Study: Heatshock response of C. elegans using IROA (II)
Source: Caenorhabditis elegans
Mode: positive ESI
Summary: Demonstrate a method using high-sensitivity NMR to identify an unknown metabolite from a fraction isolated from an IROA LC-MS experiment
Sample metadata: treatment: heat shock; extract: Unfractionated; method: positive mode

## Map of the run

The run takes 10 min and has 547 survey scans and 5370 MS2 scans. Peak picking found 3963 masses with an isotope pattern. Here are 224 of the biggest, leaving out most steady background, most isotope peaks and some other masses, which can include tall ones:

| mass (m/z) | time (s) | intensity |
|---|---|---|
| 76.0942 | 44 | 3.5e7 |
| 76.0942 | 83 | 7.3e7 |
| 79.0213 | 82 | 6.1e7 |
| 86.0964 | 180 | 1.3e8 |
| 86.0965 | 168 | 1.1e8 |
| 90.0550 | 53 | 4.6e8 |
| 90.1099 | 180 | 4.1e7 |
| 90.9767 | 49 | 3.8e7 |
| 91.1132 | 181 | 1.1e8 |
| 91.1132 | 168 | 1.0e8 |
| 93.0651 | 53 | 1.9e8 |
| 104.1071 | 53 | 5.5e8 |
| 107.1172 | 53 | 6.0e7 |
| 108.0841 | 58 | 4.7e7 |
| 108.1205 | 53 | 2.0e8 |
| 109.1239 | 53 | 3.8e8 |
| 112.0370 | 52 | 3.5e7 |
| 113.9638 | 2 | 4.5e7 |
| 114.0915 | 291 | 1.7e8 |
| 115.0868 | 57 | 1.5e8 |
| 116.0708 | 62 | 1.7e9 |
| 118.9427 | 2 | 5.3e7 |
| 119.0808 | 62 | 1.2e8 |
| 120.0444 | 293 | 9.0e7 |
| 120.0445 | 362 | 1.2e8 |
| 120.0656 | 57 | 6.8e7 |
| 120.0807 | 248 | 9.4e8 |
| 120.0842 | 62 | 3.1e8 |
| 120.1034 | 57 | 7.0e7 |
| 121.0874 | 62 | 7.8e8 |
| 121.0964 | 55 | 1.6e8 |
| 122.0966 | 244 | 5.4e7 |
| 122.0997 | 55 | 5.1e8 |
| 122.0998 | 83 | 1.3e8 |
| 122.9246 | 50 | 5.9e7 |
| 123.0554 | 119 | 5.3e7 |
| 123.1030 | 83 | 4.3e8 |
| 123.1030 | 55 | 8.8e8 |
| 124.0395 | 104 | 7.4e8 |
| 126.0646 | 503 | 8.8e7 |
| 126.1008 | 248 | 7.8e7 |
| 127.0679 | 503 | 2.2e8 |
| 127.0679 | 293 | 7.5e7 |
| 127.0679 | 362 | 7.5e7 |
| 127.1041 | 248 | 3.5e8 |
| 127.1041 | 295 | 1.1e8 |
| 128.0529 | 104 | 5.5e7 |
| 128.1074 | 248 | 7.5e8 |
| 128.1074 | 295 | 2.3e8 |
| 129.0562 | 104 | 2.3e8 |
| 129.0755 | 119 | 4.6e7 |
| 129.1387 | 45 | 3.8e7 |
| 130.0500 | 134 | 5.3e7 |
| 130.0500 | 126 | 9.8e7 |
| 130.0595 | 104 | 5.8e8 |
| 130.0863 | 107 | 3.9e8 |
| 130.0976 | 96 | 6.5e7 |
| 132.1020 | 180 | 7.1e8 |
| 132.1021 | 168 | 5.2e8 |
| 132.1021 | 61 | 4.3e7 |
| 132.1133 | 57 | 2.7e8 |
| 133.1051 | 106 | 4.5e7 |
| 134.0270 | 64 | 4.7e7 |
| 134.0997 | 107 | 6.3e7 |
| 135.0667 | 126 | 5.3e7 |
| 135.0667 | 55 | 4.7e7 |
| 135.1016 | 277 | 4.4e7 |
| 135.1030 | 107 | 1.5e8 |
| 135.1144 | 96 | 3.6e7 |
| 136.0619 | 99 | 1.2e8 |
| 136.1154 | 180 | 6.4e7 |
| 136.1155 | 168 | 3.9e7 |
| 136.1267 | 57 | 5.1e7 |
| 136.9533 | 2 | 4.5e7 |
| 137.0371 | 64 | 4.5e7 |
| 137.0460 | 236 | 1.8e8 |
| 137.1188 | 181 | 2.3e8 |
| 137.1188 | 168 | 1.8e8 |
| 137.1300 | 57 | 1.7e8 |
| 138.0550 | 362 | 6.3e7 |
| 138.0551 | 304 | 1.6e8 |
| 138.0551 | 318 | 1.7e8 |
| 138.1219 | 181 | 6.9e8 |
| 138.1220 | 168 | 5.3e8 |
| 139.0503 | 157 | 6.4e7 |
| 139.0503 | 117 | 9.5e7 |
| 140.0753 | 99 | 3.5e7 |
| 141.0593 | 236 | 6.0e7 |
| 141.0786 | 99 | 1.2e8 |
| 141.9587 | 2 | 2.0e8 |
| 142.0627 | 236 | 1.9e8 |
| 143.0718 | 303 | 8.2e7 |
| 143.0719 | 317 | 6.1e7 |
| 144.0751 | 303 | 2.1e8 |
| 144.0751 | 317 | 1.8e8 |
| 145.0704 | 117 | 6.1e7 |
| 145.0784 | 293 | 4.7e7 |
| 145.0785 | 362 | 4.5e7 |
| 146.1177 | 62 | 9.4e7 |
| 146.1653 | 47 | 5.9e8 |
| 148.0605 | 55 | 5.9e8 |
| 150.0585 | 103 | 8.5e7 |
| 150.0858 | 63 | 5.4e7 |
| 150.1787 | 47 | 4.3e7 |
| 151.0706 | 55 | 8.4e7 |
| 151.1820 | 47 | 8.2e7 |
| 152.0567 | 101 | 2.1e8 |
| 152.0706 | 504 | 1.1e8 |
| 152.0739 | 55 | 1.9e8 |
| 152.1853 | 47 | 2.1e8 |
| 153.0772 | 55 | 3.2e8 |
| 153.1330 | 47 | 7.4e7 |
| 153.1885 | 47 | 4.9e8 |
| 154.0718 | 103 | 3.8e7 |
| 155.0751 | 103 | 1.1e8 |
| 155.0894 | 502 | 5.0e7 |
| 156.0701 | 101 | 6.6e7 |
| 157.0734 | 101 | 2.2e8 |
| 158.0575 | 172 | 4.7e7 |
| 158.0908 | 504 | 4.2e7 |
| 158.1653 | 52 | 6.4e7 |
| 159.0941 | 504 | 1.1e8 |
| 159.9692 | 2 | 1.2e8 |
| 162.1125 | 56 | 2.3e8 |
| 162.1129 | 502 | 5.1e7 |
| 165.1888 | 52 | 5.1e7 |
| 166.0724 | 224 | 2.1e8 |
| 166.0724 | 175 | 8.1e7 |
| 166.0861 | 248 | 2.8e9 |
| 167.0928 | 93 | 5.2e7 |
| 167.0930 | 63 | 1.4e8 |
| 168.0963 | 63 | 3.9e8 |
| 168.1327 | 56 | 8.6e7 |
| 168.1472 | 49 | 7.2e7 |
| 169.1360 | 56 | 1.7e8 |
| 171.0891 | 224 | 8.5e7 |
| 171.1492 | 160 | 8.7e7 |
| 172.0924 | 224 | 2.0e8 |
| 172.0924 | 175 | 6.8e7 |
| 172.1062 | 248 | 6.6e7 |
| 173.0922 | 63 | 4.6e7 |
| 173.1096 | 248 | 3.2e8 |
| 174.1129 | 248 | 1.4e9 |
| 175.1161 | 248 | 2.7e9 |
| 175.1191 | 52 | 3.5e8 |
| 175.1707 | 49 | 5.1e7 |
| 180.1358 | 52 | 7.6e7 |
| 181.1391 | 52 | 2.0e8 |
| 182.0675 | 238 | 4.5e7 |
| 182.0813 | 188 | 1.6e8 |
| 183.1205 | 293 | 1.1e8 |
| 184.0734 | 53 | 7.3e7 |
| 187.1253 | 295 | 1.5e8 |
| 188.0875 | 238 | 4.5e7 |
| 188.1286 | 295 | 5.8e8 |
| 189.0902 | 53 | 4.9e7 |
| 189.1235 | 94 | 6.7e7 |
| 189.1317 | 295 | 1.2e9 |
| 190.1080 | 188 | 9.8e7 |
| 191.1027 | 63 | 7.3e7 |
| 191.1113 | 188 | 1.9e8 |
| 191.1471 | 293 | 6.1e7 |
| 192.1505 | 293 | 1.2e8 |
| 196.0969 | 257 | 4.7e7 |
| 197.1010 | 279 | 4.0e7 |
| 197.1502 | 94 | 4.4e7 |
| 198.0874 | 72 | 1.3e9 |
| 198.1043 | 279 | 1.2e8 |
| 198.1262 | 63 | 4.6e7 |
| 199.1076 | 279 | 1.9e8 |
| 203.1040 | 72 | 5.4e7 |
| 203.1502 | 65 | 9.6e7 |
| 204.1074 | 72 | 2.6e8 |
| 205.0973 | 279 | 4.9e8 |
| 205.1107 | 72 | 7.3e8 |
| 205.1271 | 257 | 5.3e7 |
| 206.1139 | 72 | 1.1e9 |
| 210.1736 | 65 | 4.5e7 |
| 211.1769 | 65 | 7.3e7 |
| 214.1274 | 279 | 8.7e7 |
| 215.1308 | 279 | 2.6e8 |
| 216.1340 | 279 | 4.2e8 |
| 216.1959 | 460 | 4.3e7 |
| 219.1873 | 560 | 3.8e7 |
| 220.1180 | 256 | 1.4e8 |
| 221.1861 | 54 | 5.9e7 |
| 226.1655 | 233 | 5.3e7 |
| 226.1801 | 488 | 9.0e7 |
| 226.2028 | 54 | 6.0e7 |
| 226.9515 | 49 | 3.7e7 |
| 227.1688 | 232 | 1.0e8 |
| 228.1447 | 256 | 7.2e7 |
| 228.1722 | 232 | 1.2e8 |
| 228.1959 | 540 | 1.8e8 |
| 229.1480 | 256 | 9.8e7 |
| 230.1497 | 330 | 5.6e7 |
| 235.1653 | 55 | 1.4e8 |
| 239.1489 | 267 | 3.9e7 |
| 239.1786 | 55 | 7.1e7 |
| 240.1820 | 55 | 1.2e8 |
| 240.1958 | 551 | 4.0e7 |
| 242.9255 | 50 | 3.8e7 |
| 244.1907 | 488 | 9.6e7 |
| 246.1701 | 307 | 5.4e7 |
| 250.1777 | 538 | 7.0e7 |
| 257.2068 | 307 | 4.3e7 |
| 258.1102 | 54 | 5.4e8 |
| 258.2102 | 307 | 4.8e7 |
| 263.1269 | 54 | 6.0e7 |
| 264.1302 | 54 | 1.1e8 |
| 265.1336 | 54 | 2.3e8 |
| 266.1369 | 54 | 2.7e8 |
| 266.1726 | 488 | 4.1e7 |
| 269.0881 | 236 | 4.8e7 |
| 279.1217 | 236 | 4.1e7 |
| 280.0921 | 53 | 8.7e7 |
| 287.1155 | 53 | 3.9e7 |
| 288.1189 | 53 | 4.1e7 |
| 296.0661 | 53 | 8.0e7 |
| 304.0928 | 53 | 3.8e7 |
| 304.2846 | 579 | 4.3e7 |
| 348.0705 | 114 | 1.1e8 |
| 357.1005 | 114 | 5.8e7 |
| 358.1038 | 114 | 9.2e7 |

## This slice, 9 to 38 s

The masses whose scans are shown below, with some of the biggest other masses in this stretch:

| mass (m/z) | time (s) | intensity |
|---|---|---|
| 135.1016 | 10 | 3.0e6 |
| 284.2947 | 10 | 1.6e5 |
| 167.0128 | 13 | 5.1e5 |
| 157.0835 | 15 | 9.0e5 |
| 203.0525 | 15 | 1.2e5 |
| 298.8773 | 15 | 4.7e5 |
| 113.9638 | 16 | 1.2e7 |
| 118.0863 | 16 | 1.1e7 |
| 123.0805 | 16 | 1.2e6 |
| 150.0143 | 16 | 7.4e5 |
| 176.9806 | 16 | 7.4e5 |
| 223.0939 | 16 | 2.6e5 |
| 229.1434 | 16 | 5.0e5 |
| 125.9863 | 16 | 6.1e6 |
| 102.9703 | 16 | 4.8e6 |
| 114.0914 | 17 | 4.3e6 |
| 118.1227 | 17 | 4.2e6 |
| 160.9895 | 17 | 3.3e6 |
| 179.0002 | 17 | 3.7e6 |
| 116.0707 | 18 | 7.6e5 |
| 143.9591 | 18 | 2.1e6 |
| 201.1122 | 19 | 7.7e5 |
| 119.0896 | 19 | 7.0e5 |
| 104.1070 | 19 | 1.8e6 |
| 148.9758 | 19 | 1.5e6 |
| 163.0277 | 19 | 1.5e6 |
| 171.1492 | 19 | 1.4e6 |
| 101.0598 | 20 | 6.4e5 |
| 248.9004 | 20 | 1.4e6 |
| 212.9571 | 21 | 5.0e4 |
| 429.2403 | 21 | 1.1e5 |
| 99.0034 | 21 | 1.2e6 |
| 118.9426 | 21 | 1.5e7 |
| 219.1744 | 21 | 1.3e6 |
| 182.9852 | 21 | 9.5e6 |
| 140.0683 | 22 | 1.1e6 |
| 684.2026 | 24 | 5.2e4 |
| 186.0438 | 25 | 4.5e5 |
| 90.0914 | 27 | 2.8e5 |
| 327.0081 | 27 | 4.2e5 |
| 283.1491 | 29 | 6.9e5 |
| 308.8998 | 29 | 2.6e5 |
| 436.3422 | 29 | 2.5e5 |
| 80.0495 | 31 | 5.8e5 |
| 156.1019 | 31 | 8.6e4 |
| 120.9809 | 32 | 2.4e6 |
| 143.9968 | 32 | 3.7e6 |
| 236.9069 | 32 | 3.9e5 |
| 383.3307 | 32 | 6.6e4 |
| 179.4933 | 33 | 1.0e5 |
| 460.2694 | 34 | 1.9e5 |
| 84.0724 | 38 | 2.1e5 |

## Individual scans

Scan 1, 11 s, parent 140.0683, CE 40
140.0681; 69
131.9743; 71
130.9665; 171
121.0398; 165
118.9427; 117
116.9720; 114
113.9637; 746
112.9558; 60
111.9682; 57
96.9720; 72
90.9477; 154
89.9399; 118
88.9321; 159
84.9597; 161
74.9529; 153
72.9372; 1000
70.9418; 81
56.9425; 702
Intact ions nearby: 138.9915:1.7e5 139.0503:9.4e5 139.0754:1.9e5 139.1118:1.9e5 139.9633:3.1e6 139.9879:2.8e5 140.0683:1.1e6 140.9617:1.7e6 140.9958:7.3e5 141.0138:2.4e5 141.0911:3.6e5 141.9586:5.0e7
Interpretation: Reads as inorganic or metal-containing ion. The spectrum may be mixed.

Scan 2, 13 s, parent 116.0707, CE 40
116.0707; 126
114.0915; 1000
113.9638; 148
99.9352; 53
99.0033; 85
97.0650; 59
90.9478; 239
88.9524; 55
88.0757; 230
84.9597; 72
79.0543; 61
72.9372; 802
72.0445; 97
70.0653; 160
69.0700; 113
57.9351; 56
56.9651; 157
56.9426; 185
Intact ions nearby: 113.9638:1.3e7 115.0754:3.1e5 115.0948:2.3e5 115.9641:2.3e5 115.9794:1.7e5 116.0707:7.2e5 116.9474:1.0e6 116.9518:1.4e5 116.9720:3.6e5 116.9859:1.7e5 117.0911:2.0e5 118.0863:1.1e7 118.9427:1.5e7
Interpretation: Ion formula probably C5H10NO2+. Some main peaks are unassigned, so the spectrum may be mixed.

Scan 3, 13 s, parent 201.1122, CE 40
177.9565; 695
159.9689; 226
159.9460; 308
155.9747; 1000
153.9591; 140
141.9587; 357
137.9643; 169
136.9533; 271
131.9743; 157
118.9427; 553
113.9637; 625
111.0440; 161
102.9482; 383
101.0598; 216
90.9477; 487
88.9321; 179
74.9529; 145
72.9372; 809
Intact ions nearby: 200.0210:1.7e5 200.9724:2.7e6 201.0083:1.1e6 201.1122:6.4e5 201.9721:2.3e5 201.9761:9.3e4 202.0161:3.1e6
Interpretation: Ion formula probably C10H17O4+. This spectrum alone may not be enough to confirm it. Some main peaks are unassigned, so the spectrum may be mixed. The spectrum may be mixed.

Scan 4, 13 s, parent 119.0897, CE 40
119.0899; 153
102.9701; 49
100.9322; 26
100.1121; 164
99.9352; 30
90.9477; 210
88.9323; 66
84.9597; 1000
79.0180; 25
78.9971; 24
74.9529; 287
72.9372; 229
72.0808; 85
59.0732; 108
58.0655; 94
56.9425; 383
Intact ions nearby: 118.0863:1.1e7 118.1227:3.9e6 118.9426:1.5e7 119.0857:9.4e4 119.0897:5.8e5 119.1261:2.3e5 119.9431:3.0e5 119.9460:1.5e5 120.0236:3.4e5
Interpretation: Unassigned. The spectrum may be mixed.

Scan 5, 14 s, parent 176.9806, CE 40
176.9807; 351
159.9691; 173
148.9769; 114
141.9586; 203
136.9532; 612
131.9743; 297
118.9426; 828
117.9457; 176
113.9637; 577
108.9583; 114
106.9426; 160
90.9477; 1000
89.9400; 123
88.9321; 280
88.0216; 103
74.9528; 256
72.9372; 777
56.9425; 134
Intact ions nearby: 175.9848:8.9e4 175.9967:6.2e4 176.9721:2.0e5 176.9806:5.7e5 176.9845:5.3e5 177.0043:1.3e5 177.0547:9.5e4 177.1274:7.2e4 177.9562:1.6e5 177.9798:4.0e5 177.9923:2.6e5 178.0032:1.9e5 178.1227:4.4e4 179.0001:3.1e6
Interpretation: Reads as inorganic or metal-containing ion. The spectrum may be mixed.

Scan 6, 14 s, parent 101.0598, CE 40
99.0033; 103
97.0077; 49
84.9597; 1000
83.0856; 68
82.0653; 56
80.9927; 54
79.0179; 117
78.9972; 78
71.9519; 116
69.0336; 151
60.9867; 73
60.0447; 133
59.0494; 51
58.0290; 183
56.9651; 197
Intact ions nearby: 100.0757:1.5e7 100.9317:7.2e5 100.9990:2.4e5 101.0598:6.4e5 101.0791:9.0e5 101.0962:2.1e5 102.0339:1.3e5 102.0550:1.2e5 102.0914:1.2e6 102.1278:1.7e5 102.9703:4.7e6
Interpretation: Ion formula probably C5H9O2+. This spectrum alone may not be enough to confirm it. The spectrum may be mixed.

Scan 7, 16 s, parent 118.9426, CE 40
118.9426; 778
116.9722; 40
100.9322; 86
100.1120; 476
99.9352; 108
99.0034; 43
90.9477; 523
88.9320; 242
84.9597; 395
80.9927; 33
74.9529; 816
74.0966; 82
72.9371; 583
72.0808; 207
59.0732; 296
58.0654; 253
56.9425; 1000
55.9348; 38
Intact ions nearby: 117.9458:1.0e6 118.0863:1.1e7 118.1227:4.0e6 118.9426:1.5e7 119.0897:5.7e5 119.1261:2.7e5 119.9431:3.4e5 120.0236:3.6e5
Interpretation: Reads as inorganic or metal-containing ion.

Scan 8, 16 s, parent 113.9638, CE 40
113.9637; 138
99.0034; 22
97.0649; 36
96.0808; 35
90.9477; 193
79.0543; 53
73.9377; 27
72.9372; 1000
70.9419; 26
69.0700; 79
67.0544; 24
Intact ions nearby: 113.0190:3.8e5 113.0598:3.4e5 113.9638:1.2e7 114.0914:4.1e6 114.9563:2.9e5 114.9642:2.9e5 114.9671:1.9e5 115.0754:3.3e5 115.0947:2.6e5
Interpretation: Reads as iron adduct ion (FeC2H4NO+).

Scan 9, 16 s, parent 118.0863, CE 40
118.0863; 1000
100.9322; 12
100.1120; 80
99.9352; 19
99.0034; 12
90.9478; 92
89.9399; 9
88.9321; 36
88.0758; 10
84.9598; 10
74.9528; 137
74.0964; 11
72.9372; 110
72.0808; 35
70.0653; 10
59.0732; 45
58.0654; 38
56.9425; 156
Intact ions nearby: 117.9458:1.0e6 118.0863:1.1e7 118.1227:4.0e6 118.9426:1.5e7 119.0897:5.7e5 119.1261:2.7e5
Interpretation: Reads as inorganic or metal-containing ion.

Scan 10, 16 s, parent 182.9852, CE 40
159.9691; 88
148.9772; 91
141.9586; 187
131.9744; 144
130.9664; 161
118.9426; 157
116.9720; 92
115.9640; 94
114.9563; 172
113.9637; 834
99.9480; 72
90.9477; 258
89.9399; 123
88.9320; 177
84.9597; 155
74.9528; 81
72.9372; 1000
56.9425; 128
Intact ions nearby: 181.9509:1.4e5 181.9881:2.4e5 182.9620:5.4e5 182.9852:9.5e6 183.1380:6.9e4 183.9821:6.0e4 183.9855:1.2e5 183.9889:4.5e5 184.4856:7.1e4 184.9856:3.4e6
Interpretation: Reads as inorganic or metal-containing ion.

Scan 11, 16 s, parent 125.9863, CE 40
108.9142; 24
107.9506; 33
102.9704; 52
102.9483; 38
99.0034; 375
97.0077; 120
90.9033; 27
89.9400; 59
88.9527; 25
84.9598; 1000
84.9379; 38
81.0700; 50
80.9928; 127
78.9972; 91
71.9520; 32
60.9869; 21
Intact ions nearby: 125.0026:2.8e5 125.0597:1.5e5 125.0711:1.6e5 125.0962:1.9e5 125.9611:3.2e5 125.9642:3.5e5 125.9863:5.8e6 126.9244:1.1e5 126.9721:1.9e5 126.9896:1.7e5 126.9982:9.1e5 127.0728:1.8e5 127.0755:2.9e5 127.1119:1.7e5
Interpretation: Reads as inorganic or metal-containing ion.

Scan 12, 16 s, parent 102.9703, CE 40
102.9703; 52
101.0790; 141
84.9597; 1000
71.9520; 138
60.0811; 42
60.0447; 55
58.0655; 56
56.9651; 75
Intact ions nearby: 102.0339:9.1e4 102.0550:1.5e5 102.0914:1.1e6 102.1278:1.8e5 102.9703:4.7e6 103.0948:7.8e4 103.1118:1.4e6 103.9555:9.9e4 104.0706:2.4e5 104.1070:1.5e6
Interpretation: Reads as inorganic or metal-containing ion.

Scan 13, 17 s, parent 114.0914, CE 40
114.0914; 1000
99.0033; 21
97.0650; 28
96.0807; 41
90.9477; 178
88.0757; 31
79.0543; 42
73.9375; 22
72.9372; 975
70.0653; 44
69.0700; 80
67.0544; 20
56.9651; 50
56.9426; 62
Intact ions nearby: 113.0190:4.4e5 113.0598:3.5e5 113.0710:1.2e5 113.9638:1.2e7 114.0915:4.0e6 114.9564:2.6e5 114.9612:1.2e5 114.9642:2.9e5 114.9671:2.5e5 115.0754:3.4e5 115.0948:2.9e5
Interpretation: Ion formula probably C6H12NO+. The spectrum may be mixed.

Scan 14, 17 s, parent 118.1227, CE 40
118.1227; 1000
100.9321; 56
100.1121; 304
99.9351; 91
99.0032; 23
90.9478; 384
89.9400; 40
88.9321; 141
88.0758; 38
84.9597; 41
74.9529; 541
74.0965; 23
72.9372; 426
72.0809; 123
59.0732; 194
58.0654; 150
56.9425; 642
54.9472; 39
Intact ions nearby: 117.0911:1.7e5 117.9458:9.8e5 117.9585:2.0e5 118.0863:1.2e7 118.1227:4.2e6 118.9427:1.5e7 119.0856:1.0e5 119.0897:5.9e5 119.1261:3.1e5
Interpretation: Likely formula C6H15NO ([M+H]+, ion C6H16NO+). The spectrum may be mixed.

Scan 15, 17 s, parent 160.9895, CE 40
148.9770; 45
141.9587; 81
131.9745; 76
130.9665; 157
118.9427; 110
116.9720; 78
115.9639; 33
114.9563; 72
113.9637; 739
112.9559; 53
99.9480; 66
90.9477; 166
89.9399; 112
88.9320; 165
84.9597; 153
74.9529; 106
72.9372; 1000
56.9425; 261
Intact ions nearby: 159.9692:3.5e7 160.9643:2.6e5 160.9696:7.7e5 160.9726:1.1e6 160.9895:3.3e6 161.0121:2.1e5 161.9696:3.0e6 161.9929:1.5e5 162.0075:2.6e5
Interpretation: Reads as inorganic or metal-containing ion.

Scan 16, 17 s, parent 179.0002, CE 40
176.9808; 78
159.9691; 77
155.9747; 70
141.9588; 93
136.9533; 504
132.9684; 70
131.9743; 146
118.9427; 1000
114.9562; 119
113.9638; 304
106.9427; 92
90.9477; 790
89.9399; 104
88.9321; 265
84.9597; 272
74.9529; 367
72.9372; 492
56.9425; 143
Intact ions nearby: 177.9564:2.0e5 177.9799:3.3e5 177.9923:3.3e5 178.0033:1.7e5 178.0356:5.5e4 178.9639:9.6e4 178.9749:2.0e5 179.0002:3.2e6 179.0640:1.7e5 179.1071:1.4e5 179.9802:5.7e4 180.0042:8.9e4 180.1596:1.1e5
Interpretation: Reads as inorganic or metal-containing ion.

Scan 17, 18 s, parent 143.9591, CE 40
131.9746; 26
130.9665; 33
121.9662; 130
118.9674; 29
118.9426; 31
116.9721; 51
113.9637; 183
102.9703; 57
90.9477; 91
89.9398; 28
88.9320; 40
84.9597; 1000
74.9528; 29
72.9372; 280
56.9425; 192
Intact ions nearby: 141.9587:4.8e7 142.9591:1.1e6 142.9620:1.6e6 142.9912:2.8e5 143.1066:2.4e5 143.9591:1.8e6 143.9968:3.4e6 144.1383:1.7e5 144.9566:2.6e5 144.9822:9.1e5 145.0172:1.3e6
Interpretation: Reads as inorganic or metal-containing ion. The spectrum may be mixed.

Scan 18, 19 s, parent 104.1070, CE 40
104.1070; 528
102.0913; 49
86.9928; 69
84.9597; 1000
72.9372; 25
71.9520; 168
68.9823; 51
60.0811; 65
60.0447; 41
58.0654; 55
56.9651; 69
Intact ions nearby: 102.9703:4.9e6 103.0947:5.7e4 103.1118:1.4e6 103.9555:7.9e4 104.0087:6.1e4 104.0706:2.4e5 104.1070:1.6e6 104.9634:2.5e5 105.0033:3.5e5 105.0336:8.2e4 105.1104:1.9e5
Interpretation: Ion formula probably C5H14NO+. Some main peaks are unassigned, so the spectrum may be mixed.

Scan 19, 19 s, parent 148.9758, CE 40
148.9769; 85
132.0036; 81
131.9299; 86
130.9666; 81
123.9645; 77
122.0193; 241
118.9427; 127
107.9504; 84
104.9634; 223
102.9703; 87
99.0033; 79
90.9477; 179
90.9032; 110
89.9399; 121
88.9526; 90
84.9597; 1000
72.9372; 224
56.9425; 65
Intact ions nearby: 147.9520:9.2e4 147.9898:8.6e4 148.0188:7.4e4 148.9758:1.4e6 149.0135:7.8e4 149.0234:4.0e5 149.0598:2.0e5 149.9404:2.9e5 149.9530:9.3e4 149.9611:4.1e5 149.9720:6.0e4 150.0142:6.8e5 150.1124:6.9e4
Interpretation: Reads as inorganic or metal-containing ion.

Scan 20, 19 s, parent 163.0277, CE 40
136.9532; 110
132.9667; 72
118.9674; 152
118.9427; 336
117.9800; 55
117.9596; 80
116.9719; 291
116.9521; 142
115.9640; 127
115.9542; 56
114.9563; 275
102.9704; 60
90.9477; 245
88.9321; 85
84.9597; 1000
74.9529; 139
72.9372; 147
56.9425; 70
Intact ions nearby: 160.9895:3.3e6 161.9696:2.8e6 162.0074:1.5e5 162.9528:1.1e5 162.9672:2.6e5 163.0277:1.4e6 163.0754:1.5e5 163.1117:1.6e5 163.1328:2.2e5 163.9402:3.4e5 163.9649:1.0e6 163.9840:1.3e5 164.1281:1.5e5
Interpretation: Reads as inorganic or metal-containing ion.

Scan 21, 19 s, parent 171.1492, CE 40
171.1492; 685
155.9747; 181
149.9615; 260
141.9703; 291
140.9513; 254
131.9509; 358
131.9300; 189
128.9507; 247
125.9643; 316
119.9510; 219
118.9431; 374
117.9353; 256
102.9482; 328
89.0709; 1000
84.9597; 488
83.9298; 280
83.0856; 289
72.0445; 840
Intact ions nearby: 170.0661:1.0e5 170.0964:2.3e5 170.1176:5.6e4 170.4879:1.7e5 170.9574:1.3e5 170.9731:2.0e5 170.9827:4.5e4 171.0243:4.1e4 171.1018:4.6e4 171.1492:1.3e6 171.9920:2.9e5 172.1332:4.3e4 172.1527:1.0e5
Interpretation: Ion formula probably C9H19N2O+. This spectrum alone may not be enough to confirm it. Some main peaks are unassigned, so the spectrum may be mixed.

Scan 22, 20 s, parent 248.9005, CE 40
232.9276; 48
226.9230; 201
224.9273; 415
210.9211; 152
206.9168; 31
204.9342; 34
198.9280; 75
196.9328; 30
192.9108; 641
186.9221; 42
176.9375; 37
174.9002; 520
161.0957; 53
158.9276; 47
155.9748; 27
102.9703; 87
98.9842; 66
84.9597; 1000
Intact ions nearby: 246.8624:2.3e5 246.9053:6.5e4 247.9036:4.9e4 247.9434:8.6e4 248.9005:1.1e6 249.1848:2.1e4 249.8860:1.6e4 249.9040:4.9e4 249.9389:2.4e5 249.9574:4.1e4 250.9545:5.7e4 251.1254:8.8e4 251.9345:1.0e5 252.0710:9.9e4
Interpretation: Reads as inorganic or metal-containing ion.

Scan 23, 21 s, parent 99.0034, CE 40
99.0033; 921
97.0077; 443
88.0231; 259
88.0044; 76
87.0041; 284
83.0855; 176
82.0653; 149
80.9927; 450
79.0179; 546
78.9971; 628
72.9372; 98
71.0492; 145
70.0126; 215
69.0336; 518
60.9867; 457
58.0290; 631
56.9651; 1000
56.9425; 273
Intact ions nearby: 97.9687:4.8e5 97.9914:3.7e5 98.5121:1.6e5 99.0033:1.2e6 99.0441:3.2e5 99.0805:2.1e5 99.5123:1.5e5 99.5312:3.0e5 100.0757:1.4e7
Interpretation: Neutral losses: H2O to 80.9927, HF to 78.9971. The spectrum may be mixed.

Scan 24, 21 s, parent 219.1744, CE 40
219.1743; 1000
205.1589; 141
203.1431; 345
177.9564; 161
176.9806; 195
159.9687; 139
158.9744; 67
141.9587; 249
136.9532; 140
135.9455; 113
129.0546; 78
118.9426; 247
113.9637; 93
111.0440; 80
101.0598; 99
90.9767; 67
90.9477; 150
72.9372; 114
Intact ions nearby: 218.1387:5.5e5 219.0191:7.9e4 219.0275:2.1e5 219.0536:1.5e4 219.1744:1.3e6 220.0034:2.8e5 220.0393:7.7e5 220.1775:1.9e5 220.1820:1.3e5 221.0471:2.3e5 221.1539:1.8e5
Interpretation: Ion formula probably C15H23O+. Some main peaks are unassigned, so the spectrum may be mixed.

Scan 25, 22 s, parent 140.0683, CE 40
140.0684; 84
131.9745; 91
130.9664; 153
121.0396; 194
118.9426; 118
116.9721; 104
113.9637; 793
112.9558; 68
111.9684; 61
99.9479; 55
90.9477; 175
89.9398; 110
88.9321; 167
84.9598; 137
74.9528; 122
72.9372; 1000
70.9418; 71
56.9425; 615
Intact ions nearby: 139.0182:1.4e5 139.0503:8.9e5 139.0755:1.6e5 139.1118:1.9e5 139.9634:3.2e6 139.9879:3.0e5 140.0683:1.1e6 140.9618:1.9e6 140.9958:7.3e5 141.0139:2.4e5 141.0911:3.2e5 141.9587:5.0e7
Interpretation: Reads as inorganic or metal-containing ion. The spectrum may be mixed.

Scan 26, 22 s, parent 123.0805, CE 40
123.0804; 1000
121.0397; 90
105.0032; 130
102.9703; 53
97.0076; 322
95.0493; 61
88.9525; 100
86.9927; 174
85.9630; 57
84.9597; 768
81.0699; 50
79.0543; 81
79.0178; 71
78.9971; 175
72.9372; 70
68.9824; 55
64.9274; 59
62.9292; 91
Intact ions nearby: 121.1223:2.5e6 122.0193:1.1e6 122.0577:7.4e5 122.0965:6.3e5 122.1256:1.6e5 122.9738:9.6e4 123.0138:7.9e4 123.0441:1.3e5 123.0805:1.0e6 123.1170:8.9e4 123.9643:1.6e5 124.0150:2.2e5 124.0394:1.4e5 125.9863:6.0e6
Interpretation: Likely formula C8H10O ([M+H]+, ion C8H11O+).

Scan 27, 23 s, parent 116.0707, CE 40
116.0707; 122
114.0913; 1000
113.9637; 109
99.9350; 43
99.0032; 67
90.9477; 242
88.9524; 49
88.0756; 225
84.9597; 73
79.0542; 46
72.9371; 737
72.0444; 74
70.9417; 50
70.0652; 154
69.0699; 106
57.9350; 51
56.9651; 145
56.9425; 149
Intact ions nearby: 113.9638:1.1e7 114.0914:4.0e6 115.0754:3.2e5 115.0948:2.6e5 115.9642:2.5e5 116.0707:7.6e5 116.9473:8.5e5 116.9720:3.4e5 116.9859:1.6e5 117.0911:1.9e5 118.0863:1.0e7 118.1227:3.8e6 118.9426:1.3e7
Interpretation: Ion formula probably C5H10NO2+. Some main peaks are unassigned, so the spectrum may be mixed.

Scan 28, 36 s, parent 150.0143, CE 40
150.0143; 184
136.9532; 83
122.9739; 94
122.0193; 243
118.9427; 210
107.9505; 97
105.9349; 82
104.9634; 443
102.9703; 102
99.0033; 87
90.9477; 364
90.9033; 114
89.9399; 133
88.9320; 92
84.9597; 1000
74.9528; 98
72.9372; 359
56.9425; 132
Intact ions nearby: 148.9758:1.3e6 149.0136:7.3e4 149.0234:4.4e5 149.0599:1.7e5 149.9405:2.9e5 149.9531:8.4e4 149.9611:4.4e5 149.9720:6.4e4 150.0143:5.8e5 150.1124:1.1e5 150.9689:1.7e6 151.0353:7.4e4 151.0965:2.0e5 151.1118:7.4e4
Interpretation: Reads as inorganic or metal-containing ion. The spectrum may be mixed.

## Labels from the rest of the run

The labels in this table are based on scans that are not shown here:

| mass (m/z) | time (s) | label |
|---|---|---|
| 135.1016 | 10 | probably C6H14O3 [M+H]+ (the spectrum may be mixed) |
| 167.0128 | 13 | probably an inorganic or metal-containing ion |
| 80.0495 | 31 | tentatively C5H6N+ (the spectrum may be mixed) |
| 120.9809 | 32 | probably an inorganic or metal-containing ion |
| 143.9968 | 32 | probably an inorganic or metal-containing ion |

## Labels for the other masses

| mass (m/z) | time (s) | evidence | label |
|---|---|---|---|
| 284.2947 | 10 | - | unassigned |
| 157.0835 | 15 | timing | probably [M+Na]+ of the molecule that gives 135.1016 (C6H14O3) |
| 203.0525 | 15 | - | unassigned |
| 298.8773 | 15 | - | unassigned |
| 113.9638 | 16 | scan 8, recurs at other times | probably an iron adduct ion (perhaps background, or a peak's tail) |
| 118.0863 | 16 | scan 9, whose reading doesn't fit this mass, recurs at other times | unassigned (perhaps background, or a peak's tail) |
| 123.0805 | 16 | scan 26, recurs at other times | probably C8H10O [M+H]+ (perhaps background, or a peak's tail) |
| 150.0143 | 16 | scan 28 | probably an inorganic or metal-containing ion |
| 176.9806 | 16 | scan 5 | probably an inorganic or metal-containing ion |
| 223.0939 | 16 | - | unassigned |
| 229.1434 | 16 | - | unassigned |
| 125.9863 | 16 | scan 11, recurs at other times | probably an inorganic or metal-containing ion (perhaps background, or a peak's tail) |
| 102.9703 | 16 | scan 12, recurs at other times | probably an inorganic or metal-containing ion (perhaps background, or a peak's tail) |
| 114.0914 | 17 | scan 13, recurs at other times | tentatively C6H12NO+ (the spectrum may be mixed) (perhaps background, or a peak's tail) |
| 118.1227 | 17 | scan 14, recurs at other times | probably C6H15NO [M+H]+ (the spectrum may be mixed) (perhaps background, or a peak's tail) |
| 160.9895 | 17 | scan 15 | probably an inorganic or metal-containing ion |
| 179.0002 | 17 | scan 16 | probably an inorganic or metal-containing ion |
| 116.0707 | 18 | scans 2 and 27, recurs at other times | tentatively C5H10NO2+ (the spectrum may be mixed) (perhaps background, or a peak's tail) |
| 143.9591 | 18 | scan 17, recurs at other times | probably an inorganic or metal-containing ion (perhaps background, or a peak's tail) |
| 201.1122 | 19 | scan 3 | tentatively C10H17O4+ (the spectrum may be mixed) |
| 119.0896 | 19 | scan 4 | unassigned |
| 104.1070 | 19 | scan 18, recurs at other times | tentatively C5H14NO+ (the spectrum may be mixed) (perhaps background, or a peak's tail) |
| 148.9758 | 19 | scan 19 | probably an inorganic or metal-containing ion |
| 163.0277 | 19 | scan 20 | probably an inorganic or metal-containing ion |
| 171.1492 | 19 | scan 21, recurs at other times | tentatively C9H19N2O+ (the spectrum may be mixed) (perhaps background, or a peak's tail) |
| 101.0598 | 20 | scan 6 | tentatively C5H9O2+ (the spectrum may be mixed) |
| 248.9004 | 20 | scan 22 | probably an inorganic or metal-containing ion |
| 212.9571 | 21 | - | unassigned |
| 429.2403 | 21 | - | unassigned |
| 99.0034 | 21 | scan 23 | unassigned |
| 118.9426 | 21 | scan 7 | probably an inorganic or metal-containing ion |
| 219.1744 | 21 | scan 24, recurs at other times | tentatively C15H23O+ (the spectrum may be mixed) (perhaps background, or a peak's tail) |
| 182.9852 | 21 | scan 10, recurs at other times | probably an inorganic or metal-containing ion (perhaps background, or a peak's tail) |
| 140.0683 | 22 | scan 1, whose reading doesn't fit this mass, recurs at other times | unassigned (perhaps background, or a peak's tail) |
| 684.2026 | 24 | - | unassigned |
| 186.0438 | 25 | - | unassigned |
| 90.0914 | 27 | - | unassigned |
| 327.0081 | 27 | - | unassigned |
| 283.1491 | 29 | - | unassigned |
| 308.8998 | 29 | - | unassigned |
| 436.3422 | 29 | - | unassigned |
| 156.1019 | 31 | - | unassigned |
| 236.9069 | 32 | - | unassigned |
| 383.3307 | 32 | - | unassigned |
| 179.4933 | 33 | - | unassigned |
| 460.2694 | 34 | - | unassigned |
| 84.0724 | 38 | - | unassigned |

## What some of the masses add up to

- At 10 s, 2 masses probably come from one molecule, C6H14O3: 135.1016 [M+H]+ and 157.0835 [M+Na]+.